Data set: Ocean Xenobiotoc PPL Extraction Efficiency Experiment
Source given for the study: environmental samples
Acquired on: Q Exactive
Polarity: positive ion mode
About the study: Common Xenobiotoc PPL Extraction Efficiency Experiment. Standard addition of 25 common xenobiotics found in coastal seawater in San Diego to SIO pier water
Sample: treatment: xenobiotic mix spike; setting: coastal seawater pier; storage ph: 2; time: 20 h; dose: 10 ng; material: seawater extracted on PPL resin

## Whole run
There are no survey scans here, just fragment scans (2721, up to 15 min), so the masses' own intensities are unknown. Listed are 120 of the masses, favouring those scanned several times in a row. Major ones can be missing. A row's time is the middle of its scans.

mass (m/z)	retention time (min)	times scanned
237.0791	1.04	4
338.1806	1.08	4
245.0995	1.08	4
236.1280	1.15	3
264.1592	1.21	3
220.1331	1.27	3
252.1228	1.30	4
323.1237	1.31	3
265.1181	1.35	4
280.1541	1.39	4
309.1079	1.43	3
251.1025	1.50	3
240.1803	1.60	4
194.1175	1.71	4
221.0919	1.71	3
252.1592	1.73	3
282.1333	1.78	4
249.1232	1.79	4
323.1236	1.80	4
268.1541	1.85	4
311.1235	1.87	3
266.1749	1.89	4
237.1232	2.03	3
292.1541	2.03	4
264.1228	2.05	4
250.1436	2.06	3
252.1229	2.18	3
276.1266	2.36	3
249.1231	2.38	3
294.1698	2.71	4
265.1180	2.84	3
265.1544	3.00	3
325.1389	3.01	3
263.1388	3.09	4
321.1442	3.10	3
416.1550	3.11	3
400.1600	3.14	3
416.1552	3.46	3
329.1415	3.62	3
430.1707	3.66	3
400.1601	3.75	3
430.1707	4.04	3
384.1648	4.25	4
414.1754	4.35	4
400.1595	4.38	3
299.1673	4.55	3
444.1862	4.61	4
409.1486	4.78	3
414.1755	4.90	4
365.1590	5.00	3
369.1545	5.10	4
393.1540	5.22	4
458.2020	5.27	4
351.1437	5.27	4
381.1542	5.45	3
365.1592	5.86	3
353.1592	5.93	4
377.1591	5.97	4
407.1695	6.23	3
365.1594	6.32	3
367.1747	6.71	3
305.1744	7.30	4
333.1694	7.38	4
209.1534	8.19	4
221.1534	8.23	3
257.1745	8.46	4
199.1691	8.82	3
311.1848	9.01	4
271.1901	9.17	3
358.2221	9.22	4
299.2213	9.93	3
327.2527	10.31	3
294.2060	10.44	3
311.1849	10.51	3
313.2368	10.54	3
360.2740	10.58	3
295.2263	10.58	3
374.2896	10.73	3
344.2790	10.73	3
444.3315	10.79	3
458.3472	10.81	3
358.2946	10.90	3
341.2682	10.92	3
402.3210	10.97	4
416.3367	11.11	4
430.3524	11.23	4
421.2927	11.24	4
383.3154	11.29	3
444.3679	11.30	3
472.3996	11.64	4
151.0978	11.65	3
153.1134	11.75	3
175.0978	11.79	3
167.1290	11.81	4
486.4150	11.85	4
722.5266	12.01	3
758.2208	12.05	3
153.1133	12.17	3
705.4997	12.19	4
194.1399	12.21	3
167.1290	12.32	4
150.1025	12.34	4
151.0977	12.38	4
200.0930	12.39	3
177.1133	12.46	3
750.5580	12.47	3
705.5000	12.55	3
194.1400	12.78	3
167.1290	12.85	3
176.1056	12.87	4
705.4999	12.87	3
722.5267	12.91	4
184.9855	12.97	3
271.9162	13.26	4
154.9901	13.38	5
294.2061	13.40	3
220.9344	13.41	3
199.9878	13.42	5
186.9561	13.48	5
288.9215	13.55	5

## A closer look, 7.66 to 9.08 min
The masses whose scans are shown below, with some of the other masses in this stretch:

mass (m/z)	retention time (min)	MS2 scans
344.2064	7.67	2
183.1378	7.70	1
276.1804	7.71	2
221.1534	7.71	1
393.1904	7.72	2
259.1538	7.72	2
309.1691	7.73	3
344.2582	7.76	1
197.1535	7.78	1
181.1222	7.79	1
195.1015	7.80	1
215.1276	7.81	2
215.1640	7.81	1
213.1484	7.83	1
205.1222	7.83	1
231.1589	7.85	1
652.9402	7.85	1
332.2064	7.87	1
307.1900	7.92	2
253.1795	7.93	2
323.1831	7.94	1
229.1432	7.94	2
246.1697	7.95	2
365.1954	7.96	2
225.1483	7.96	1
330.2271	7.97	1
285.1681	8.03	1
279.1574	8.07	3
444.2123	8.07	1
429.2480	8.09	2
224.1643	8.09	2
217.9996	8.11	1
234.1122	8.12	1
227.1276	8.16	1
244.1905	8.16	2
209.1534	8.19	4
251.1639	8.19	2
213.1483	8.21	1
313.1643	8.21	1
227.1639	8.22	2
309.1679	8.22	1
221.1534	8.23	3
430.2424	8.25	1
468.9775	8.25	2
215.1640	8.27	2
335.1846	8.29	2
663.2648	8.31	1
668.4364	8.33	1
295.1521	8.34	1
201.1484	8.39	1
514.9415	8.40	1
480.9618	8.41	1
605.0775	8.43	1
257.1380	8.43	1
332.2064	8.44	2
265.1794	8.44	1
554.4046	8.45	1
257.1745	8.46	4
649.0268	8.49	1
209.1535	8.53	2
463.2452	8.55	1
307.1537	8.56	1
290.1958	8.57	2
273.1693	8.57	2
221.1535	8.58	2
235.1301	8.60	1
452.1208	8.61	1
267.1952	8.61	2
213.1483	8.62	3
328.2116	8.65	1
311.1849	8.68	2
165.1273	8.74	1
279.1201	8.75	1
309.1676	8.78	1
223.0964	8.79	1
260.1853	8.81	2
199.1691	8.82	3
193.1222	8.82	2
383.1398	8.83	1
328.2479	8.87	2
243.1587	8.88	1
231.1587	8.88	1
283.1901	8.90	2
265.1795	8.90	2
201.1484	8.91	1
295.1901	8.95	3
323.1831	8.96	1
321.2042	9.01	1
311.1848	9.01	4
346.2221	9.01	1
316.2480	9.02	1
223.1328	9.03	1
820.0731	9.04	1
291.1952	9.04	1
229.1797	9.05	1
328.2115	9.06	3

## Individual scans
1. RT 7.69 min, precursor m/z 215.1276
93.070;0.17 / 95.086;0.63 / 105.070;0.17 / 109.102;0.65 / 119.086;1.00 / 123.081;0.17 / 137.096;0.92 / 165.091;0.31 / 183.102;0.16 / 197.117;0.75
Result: Likely formula C11H18O4 ([M+H]+, ion C11H19O4+).
Peak assignments:
- m/z 93.070 C7H9+ (C4H10O4 lost)
- m/z 95.086 C7H11+ (C4H8O4 lost)
- m/z 105.070 C8H9+
- m/z 109.102 C8H13+ (C3H6O4 lost)
- m/z 119.086 C9H11+
- m/z 123.081 C8H11O+ (C3H8O3 lost)
- m/z 137.096 C9H13O+ (C2H6O3 lost)
- m/z 165.091 C10H13O2+
- m/z 183.102 C10H15O3+ (CH4O lost)
- m/z 197.117 C11H17O3+ (H2O lost)

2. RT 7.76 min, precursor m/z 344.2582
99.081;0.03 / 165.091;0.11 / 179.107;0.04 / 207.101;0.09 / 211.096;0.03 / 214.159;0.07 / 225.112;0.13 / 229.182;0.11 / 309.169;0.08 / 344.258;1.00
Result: Tentative composition C22H34NO2+.

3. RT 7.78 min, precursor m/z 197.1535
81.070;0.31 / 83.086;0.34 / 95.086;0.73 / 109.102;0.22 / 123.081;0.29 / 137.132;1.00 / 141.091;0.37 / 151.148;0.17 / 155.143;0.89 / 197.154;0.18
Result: The ion is C12H21O2+.
Peak assignments:
- m/z 81.070 C6H9+ (C6H12O2 lost)
- m/z 83.086 C6H11+ (C6H10O2 lost)
- m/z 95.086 C7H11+ (C5H10O2 lost)
- m/z 109.102 C8H13+ (C4H8O2 lost)
- m/z 123.081 C8H11O+ (C4H10O lost)
- m/z 137.132 C10H17+ (C2H4O2 lost)
- m/z 141.091 C8H13O2+ (C4H8 lost)
- m/z 151.148 C11H19+ (CH2O2 lost)
- m/z 155.143 C10H19O+ (C2H2O lost)
- m/z 197.154 precursor

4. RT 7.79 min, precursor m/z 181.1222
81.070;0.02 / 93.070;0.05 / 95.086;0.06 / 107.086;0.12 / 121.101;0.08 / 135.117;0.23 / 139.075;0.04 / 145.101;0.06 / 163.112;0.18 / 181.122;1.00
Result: C11H16O2, seen as [M+H]+. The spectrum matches Dihydroactinidiolide, CC1(C)CCCC2(C)OC(=O)C=C12 (MSI level 2). (Organoheterocyclic compounds / Benzofurans).
Peak assignments:
- m/z 81.070 C6H9+ (C5H8O2 lost)
- m/z 93.070 C7H9+ (C4H8O2 lost)
- m/z 95.086 C7H11+ (C4H6O2 lost)
- m/z 107.086 C8H11+ (C3H6O2 lost)
- m/z 135.117 C10H15+ (CH2O2 lost)
- m/z 139.075 C8H11O2+ (C3H6 lost)
- m/z 145.101 C11H13+ (2 H2O lost)
- m/z 163.112 C11H15O+ (H2O lost)
- m/z 181.122 precursor

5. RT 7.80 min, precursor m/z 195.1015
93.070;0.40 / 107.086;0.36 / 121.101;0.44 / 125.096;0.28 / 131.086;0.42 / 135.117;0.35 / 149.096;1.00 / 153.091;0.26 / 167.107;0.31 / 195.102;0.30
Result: The ion is C11H15O3+.
Peak assignments:
- m/z 93.070 C7H9+ (C4H6O3 lost)
- m/z 107.086 C8H11+ (C3H4O3 lost)
- m/z 125.096 C8H13O+ (C3H2O2 lost)
- m/z 131.086 C10H11+ (CH2O2 + H2O lost)
- m/z 149.096 C10H13O+ (CH2O2 lost)
- m/z 153.091 C9H13O2+ (C2H2O lost)
- m/z 167.107 C10H15O2+ (CO lost)
- m/z 195.102 precursor

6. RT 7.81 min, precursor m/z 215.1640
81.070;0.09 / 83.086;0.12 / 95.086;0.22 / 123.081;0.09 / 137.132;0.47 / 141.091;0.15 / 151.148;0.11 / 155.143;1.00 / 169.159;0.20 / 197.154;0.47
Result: Likely formula C12H22O3 ([M+H]+, ion C12H23O3+).
Peak assignments:
- m/z 81.070 C6H9+ (C6H14O3 lost)
- m/z 83.086 C6H11+ (C6H12O3 lost)
- m/z 95.086 C7H11+ (C5H12O3 lost)
- m/z 137.132 C10H17+ (C2H6O3 lost)
- m/z 141.091 C8H13O2+ (C4H10O lost)
- m/z 151.148 C11H19+ (CH2O2 + H2O lost)
- m/z 155.143 C10H19O+ (C2H4O2 lost)
- m/z 169.159 C11H21O+ (CH2O2 lost)
- m/z 197.154 C12H21O2+ (H2O lost)

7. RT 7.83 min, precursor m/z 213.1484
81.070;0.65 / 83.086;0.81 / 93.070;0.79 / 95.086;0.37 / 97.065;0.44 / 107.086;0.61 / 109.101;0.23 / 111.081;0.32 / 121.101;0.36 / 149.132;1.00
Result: The ion is C12H21O3+.
Peak assignments:
- m/z 81.070 C6H9+ (C6H12O3 lost)
- m/z 83.086 C6H11+ (C6H10O3 lost)
- m/z 93.070 C7H9+ (C5H12O3 lost)
- m/z 95.086 C7H11+ (C5H10O3 lost)
- m/z 97.065 C6H9O+ (C6H12O2 lost)
- m/z 107.086 C8H11+ (C4H10O3 lost)
- m/z 109.101 C8H13+ (C4H8O3 lost)
- m/z 111.081 C7H11O+ (C5H10O2 lost)
- m/z 149.132 C11H17+ (CH2O2 + H2O lost)

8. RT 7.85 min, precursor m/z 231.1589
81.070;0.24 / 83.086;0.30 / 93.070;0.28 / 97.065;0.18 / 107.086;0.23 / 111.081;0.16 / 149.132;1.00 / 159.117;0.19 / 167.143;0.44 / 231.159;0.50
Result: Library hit: Dodecanedioic acid; C12H22O4; [M+H]+; O=C(O)CCCCCCCCCCC(=O)O. Chain isomers are possible. Class: Lipids and lipid-like molecules > Fatty Acyls.
Peak assignments:
- m/z 81.070 C6H9+ (C6H14O4 lost)
- m/z 83.086 C6H11+ (C6H12O4 lost)
- m/z 93.070 C7H9+
- m/z 97.065 C6H9O+ (C6H14O3 lost)
- m/z 107.086 C8H11+
- m/z 111.081 C7H11O+ (C5H12O3 lost)
- m/z 149.132 C11H17+
- m/z 159.117 C12H15+
- m/z 167.143 C11H19O+ (CH2O2 + H2O lost)
- m/z 231.159 precursor

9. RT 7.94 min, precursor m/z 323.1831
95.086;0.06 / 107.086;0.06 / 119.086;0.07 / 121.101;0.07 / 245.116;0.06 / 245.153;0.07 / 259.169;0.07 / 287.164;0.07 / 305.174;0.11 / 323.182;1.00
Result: Likely formula C16H28O5 ([M+Na]+, ion C16H28NaO5+). Another ion of the same compound would help confirm this.
Peak assignments:
- m/z 95.086 C7H11+
- m/z 107.086 C8H11+
- m/z 119.086 C9H11+
- m/z 245.153 C16H21O2+
- m/z 305.174 C16H26NaO4+ (H2O lost)
- m/z 323.182 precursor

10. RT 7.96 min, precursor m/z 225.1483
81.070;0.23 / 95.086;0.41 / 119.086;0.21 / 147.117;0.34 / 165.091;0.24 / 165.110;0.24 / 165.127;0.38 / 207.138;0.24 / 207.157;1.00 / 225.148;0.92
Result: Likely formula C13H20O3 ([M+H]+, ion C13H21O3+).
Peak assignments:
- m/z 81.070 C6H9+ (C7H12O3 lost)
- m/z 95.086 C7H11+ (C6H10O3 lost)
- m/z 119.086 C9H11+ (C4H10O3 lost)
- m/z 147.117 C11H15+ (C2H6O3 lost)
- m/z 165.091 C10H13O2+ (C3H8O lost)
- m/z 165.127 C11H17O+ (C2H4O2 lost)
- m/z 207.138 C13H19O2+ (H2O lost)
- m/z 225.148 precursor

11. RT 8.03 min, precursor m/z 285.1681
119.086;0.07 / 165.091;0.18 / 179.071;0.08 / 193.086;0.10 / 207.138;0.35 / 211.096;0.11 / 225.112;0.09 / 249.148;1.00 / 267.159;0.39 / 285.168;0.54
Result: Neutral losses: H2O to 267.159, 2 H2O to 249.148. By mass alone: 119.086 C9H11+. No formula scored well. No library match.

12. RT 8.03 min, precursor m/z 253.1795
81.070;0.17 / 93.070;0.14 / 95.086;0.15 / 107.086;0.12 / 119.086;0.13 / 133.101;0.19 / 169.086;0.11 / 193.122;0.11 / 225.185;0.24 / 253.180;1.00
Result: The ion is C15H25O3+. A better scan would help confirm this.
Peak assignments:
- m/z 81.070 C6H9+ (C9H16O3 lost)
- m/z 93.070 C7H9+ (C8H16O3 lost)
- m/z 95.086 C7H11+ (C8H14O3 lost)
- m/z 107.086 C8H11+ (C7H14O3 lost)
- m/z 119.086 C9H11+ (C6H14O3 lost)
- m/z 169.086 C9H13O3+ (C6H12 lost)
- m/z 193.122 C12H17O2+ (C3H8O lost)
- m/z 225.185 C14H25O2+ (CO lost)
- m/z 253.180 precursor

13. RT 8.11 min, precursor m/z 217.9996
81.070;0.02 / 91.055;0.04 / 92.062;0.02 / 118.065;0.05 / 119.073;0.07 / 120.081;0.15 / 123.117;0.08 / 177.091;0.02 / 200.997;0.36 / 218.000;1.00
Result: No formula scored well. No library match.

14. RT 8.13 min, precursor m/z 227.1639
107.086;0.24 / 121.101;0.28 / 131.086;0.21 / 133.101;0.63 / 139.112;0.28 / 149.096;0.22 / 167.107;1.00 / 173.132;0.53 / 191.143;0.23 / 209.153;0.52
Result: Likely formula C13H22O3 ([M+H]+, ion C13H23O3+).
Peak assignments:
- m/z 107.086 C8H11+ (C5H12O3 lost)
- m/z 131.086 C10H11+
- m/z 139.112 C9H15O+ (C4H8O2 lost)
- m/z 149.096 C10H13O+
- m/z 167.107 C10H15O2+ (C3H8O lost)
- m/z 173.132 C13H17+ (3 H2O lost)
- m/z 191.143 C13H19O+ (2 H2O lost)
- m/z 209.153 C13H21O2+ (H2O lost)

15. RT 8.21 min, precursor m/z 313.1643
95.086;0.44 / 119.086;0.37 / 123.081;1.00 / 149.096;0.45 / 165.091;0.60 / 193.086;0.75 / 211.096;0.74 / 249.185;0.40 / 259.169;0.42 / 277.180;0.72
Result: Likely formula C16H24O6 ([M+H]+, ion C16H25O6+).
Peak assignments:
- m/z 95.086 C7H11+
- m/z 119.086 C9H11+ (C7H14O6 lost)
- m/z 123.081 C8H11O+ (C8H14O5 lost)
- m/z 149.096 C10H13O+ (C6H12O5 lost)
- m/z 165.091 C10H13O2+ (C6H12O4 lost)
- m/z 193.086 C11H13O3+ (C5H12O3 lost)

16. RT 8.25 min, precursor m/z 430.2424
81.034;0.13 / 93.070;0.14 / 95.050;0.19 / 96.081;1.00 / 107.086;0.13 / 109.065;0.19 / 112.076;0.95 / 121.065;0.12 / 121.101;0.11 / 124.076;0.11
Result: Tentative composition C21H36NO8+. This spectrum alone may not be enough to confirm it.
Peak assignments:
- m/z 81.034 C5H5O+
- m/z 93.070 C7H9+
- m/z 95.050 C6H7O+
- m/z 107.086 C8H11+
- m/z 109.065 C7H9O+
- m/z 121.065 C8H9O+

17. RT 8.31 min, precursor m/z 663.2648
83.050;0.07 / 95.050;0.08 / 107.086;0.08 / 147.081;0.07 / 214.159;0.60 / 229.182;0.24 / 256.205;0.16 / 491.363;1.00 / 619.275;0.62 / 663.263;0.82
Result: By mass alone: 107.086 C8H11+, 95.050 C6H7O+, 83.050 C5H7O+. No formula scored well. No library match.

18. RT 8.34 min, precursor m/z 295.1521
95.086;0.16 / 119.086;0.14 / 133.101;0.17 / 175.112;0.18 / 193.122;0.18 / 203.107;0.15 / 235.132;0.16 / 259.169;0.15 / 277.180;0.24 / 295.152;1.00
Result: Tentative composition C14H24NaO5+. Another ion of the same compound would help confirm this.
Peak assignments:
- m/z 95.086 C7H11+
- m/z 119.086 C9H11+
- m/z 175.112 C12H15O+
- m/z 193.122 C12H17O2+
- m/z 203.107 C13H15O2+
- m/z 295.152 precursor

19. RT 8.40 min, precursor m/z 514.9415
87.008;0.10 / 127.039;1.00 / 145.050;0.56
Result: By mass alone: 145.050 C6H9O4+, 127.039 C6H7O3+, 87.008 C3H3O3+. No formula scored well. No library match.

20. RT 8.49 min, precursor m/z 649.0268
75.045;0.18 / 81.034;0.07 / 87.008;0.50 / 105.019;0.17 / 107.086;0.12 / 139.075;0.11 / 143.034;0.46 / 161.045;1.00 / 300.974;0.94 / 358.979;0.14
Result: By mass alone: 161.045 C6H9O5+, 143.034 C6H7O4+, 107.086 C8H11+, 105.019 C3H5O4+, 87.008 C3H3O3+. No formula scored well. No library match.

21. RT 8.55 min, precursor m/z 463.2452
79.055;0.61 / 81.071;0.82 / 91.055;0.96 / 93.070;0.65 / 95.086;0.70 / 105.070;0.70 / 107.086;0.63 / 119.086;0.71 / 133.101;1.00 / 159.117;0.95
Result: By mass alone: 159.117 C12H15+, 119.086 C9H11+, 107.086 C8H11+, 105.070 C8H9+, 95.086 C7H11+, 93.070 C7H9+, 91.055 C7H7+, 81.071 C6H9+, 79.055 C6H7+. No formula scored well. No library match.

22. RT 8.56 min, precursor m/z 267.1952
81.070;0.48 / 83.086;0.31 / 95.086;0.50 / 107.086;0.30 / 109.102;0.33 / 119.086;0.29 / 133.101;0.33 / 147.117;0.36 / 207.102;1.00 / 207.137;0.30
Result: The ion is C16H27O3+.
Structure candidates for C16H26O3 [M+H]+, most likely first:
- 3-[(E)-dodec-1-enyl]oxolane-2,5-dione, CCCCCCCCCCC=CC1CC(=O)OC1=O: 12%
- 3-(4,6,8-trimethylnon-2-enyl)oxolane-2,5-dione, CC(C)CC(C)CC(C)C=CCC1CC(=O)OC1=O: 3%
- other: 85%
Peak assignments:
- m/z 81.070 C6H9+ (C10H18O3 lost)
- m/z 83.086 C6H11+ (C10H16O3 lost)
- m/z 95.086 C7H11+ (C9H16O3 lost)
- m/z 107.086 C8H11+ (C8H16O3 lost)
- m/z 109.102 C8H13+ (C8H14O3 lost)
- m/z 119.086 C9H11+ (C7H16O3 lost)
- m/z 147.117 C11H15+ (C5H12O3 lost)

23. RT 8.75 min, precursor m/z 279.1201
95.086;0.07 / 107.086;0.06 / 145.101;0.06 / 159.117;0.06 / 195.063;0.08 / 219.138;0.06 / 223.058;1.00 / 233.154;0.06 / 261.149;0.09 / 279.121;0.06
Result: Likely formula C13H20O5 ([M+Na]+, ion C13H20NaO5+).
Peak assignments:
- m/z 95.086 C7H11+ (C6H9NaO5 lost)
- m/z 107.086 C8H11+ (C5H9NaO5 lost)
- m/z 145.101 C11H13+
- m/z 159.117 C12H15+
- m/z 195.063 C8H12NaO4+ (C5H8O lost)
- m/z 223.058 C9H12NaO5+ (C4H8 lost)
- m/z 279.121 precursor

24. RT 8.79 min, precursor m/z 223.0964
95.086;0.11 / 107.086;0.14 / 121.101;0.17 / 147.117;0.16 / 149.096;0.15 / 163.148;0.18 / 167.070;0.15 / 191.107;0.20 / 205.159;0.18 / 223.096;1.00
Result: Likely formula C12H14O4 ([M+H]+, ion C12H15O4+).
Peak assignments:
- m/z 95.086 C7H11+ (C5H4O4 lost)
- m/z 107.086 C8H11+ (C4H4O4 lost)
- m/z 149.096 C10H13O+ (C2H2O3 lost)
- m/z 167.070 C9H11O3+ (C3H4O lost)
- m/z 223.096 precursor

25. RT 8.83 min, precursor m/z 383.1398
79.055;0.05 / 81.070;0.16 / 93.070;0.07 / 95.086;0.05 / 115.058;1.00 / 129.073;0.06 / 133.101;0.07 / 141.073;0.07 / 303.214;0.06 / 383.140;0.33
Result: By mass alone: 95.086 C7H11+, 93.070 C7H9+, 81.070 C6H9+, 79.055 C6H7+. No formula scored well. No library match.

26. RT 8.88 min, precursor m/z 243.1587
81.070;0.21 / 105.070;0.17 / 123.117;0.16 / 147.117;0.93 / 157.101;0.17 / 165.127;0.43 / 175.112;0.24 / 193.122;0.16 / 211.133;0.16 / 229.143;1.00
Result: Tentatively the lipid FA 12:2;O2 methyl ester (C13H22O4, [M+H]+).
Peak assignments:
- m/z 81.070 C6H9+ (C7H14O4 lost)
- m/z 105.070 C8H9+
- m/z 123.117 C9H15+ (C4H8O4 lost)
- m/z 147.117 C11H15+
- m/z 157.101 C12H13+
- m/z 165.127 C11H17O+ (C2H6O3 lost)
- m/z 175.112 C12H15O+
- m/z 193.122 C12H17O2+
- m/z 211.133 C12H19O3+ (CH4O lost)
- m/z 229.143 C12H21O4+ (CH2 lost)

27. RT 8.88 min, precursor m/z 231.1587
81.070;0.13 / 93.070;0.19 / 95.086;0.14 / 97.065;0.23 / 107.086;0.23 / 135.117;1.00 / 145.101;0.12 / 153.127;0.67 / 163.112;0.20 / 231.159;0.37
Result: [M+H]+ of C12H22O4; a weak lead is 11-methoxy-11-oxoundecanoic acid, COC(=O)CCCCCCCCCC(=O)O or something close to it.
Structure candidates for C12H22O4 [M+H]+, most likely first:
- 11-methoxy-11-oxoundecanoic acid, COC(=O)CCCCCCCCCC(=O)O: 14%
- Dodecanedioic acid, O=C(O)CCCCCCCCCCC(=O)O: 13%
- other: 73%
Peak assignments:
- m/z 81.070 C6H9+ (C6H14O4 lost)
- m/z 93.070 C7H9+
- m/z 95.086 C7H11+ (C5H12O4 lost)
- m/z 97.065 C6H9O+ (C6H14O3 lost)
- m/z 107.086 C8H11+
- m/z 135.117 C10H15+
- m/z 145.101 C11H13+
- m/z 153.127 C10H17O+ (C2H6O3 lost)
- m/z 163.112 C11H15O+
- m/z 231.159 precursor

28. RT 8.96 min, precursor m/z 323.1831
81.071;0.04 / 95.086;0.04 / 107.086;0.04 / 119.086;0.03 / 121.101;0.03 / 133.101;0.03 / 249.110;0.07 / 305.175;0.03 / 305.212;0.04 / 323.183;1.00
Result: Likely formula C16H28O5 ([M+Na]+, ion C16H28NaO5+). Another ion of the same compound would help confirm this.
Peak assignments:
- m/z 81.071 C6H9+
- m/z 95.086 C7H11+
- m/z 107.086 C8H11+
- m/z 119.086 C9H11+
- m/z 249.110 C12H18NaO4+ (C4H10O lost)
- m/z 323.183 precursor

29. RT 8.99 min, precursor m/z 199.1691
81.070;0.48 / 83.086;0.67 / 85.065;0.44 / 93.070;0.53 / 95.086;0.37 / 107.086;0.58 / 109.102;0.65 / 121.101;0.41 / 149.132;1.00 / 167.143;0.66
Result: The ion is C12H23O2+.
Peak assignments:
- m/z 81.070 C6H9+ (C6H14O2 lost)
- m/z 83.086 C6H11+ (C6H12O2 lost)
- m/z 85.065 C5H9O+ (C7H14O lost)
- m/z 93.070 C7H9+
- m/z 95.086 C7H11+ (C5H12O2 lost)
- m/z 107.086 C8H11+
- m/z 109.102 C8H13+ (C4H10O2 lost)
- m/z 149.132 C11H17+
- m/z 167.143 C11H19O+ (CH4O lost)

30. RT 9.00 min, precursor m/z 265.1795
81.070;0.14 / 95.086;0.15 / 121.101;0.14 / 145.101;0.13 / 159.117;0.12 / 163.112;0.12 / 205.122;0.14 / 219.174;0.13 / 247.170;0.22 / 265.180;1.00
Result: The ion is C16H25O3+.
Peak assignments:
- m/z 81.070 C6H9+ (C10H16O3 lost)
- m/z 95.086 C7H11+ (C9H14O3 lost)
- m/z 145.101 C11H13+ (C5H12O3 lost)
- m/z 159.117 C12H15+ (C4H10O3 lost)
- m/z 163.112 C11H15O+ (C5H10O2 lost)
- m/z 205.122 C13H17O2+ (C3H8O lost)
- m/z 219.174 C15H23O+ (CH2O2 lost)
- m/z 247.170 C16H23O2+ (H2O lost)
- m/z 265.180 precursor

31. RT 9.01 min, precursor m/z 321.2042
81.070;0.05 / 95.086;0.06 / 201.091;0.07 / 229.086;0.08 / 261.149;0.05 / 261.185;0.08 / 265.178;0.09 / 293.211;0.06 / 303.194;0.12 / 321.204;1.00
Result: Tentative composition C17H30NaO4+. Another ion of the same compound would help confirm this.
Peak assignments:
- m/z 81.070 C6H9+
- m/z 95.086 C7H11+
- m/z 261.185 C17H25O2+
- m/z 265.178 C14H26NaO3+ (C3H4O lost)
- m/z 303.194 C17H28NaO3+ (H2O lost)
- m/z 321.204 precursor

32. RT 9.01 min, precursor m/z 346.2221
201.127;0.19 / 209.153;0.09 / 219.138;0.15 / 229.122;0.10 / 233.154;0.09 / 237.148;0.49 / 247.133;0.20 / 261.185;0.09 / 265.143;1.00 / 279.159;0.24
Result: Likely formula C17H28O6 ([M+NH4]+, ion C17H32NO6+).
Peak assignments:
- m/z 201.127 C14H17O+
- m/z 209.153 C13H21O2+ (C4H11NO4 lost)
- m/z 219.138 C14H19O2+
- m/z 229.122 C15H17O2+
- m/z 233.154 C15H21O2+
- m/z 237.148 C14H21O3+
- m/z 247.133 C15H19O3+
- m/z 265.143 C15H21O4+
- m/z 279.159 C16H23O4+

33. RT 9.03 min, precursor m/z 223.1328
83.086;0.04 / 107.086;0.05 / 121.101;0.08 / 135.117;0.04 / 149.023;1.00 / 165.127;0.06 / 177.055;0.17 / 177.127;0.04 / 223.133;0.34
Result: Likely formula C13H18O3 ([M+H]+, ion C13H19O3+). Much of the strong signal is not assigned to this ion.

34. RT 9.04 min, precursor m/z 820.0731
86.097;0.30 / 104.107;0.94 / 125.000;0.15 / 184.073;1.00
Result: By mass alone: 104.107 C5H14NO+, 86.097 C5H12N+. No formula scored well. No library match.

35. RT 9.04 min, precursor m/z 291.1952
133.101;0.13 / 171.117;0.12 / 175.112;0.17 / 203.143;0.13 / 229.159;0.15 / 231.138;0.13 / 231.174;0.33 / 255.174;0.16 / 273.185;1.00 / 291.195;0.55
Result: Likely formula C18H26O3 ([M+H]+, ion C18H27O3+).
Peak assignments:
- m/z 171.117 C13H15+ (C5H12O3 lost)
- m/z 175.112 C12H15O+ (C6H12O2 lost)
- m/z 203.143 C14H19O+ (C4H8O2 lost)
- m/z 229.159 C16H21O+ (C2H6O2 lost)
- m/z 231.138 C15H19O2+ (C3H8O lost)
- m/z 231.174 C16H23O+ (C2H4O2 lost)
- m/z 255.174 C18H23O+ (2 H2O lost)
- m/z 273.185 C18H25O2+ (H2O lost)
- m/z 291.195 precursor

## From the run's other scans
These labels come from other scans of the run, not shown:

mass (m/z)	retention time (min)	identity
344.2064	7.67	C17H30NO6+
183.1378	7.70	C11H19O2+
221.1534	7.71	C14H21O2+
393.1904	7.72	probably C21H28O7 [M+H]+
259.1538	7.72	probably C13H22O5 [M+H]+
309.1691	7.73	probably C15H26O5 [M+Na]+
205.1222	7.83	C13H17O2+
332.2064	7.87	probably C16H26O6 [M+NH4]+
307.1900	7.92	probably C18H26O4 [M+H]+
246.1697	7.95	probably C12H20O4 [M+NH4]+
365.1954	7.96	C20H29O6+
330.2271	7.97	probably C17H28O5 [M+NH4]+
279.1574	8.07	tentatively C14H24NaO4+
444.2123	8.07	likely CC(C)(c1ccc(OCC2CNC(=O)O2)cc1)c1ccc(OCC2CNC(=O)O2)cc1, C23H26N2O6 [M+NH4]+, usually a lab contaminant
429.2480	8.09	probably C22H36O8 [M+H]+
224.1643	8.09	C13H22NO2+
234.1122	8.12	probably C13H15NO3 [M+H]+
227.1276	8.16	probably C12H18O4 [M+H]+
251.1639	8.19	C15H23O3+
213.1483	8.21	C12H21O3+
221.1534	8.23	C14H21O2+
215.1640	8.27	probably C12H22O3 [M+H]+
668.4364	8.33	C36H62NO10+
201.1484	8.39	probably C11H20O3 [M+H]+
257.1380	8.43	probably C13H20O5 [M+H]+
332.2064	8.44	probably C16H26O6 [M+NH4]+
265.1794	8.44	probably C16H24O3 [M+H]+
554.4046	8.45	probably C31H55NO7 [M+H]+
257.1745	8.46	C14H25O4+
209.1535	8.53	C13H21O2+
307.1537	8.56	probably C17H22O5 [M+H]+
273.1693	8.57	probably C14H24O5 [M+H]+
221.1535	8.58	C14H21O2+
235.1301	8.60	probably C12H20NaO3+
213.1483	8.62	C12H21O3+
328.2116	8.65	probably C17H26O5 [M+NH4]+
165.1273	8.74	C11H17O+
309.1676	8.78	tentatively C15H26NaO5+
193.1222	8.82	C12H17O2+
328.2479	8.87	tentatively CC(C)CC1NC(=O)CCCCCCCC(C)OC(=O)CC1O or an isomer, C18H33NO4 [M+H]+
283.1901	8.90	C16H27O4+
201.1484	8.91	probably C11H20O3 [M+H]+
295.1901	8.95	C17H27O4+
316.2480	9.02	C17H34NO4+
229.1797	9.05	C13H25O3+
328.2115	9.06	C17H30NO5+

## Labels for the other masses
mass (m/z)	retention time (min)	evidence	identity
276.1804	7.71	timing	probably [M+NH4]+ of the molecule that gives 259.1538 (C13H22O5)
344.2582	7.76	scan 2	tentatively C22H34NO2+
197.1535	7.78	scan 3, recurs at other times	C12H21O2+ (perhaps background, or a peak's tail)
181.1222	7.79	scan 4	putatively Dihydroactinidiolide, C11H16O2 [M+H]+
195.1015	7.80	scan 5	C11H15O3+
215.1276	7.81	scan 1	probably C11H18O4 [M+H]+
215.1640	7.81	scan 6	probably C12H22O3 [M+H]+
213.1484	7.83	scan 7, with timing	probably [M+H-H2O]+ of the molecule that gives 231.1589 (putatively Dodecanedioic acid or an isomer)
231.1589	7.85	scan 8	putatively Dodecanedioic acid or an isomer, C12H22O4 [M+H]+
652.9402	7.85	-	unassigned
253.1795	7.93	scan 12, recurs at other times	probably C15H25O3+ (perhaps background, or a peak's tail)
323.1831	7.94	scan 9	probably C16H28O5 [M+Na]+
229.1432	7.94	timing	probably [M+H]+ of the molecule that gives 246.1697 (C12H20O4)
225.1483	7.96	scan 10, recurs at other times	probably C13H20O3 [M+H]+ (perhaps background, or a peak's tail)
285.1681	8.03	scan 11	unassigned
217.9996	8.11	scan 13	unassigned
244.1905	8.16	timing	probably [M+NH4]+ of the molecule that gives 227.1639 (C13H22O3)
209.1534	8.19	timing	probably [M+H-H2O]+ of the molecule that gives 227.1639 (C13H22O3)
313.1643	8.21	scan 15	probably C16H24O6 [M+H]+
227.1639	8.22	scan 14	probably C13H22O3 [M+H]+
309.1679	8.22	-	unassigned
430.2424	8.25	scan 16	tentatively C21H36NO8+
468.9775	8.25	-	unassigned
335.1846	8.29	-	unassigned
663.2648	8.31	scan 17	unassigned
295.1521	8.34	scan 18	tentatively C14H24NaO5+
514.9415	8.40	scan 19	unassigned
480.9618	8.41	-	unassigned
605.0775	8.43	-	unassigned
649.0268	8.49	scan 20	unassigned
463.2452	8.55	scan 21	unassigned
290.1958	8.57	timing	probably [M+NH4]+ of the molecule that gives 273.1693 (C14H24O5)
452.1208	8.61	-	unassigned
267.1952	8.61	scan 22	C16H27O3+
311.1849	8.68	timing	probably [M+H]+ of the molecule that gives 328.2116 (C17H26O5)
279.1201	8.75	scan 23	probably C13H20O5 [M+Na]+
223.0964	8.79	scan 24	probably C12H14O4 [M+H]+
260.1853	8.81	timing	probably [M+NH4]+ of the molecule that gives 243.1587 (tentatively FA 12:2;O2 methyl ester)
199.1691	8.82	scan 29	C12H23O2+
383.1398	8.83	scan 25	unassigned
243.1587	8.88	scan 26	tentatively FA 12:2;O2 methyl ester, C13H22O4 [M+H]+
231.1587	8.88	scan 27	tentatively 11-methoxy-11-oxoundecanoic acid or an isomer, C12H22O4 [M+H]+
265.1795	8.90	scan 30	C16H25O3+
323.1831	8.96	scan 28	probably C16H28O5 [M+Na]+
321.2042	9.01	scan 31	tentatively C17H30NaO4+
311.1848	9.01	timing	probably [M+H-H2O]+ of the molecule that gives 346.2221 (C17H28O6)
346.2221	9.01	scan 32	probably C17H28O6 [M+NH4]+
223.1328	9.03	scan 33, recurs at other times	probably C13H18O3 [M+H]+ (the spectrum may be mixed) (perhaps background, or a peak's tail)
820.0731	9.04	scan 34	unassigned
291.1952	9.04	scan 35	probably C18H26O3 [M+H]+

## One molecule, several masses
- At 7.72 min, 2 masses probably come from one molecule, C13H22O5: 259.1538 [M+H]+ and 276.1804 [M+NH4]+.
- At 7.85 min, 2 masses probably come from one molecule, putatively Dodecanedioic acid or an isomer (C12H22O4): 231.1589 [M+H]+ and 213.1484 [M+H-H2O]+.
- At 7.95 min, 2 masses probably come from one molecule, C12H20O4: 246.1697 [M+NH4]+ and 229.1432 [M+H]+.
- At 8.22 min, 3 masses probably come from one molecule, C13H22O3: 227.1639 [M+H]+, 244.1905 [M+NH4]+ and 209.1534 [M+H-H2O]+.
- At 8.57 min, 2 masses probably come from one molecule, C14H24O5: 273.1693 [M+H]+ and 290.1958 [M+NH4]+.
- At 8.65 min, 2 masses probably come from one molecule, C17H26O5: 328.2116 [M+NH4]+ and 311.1849 [M+H]+.
- At 8.88 min, 2 masses probably come from one molecule, tentatively FA 12:2;O2 methyl ester (C13H22O4): 243.1587 [M+H]+ and 260.1853 [M+NH4]+.
- At 9.01 min, 2 masses probably come from one molecule, C17H28O6: 346.2221 [M+NH4]+ and 311.1848 [M+H-H2O]+.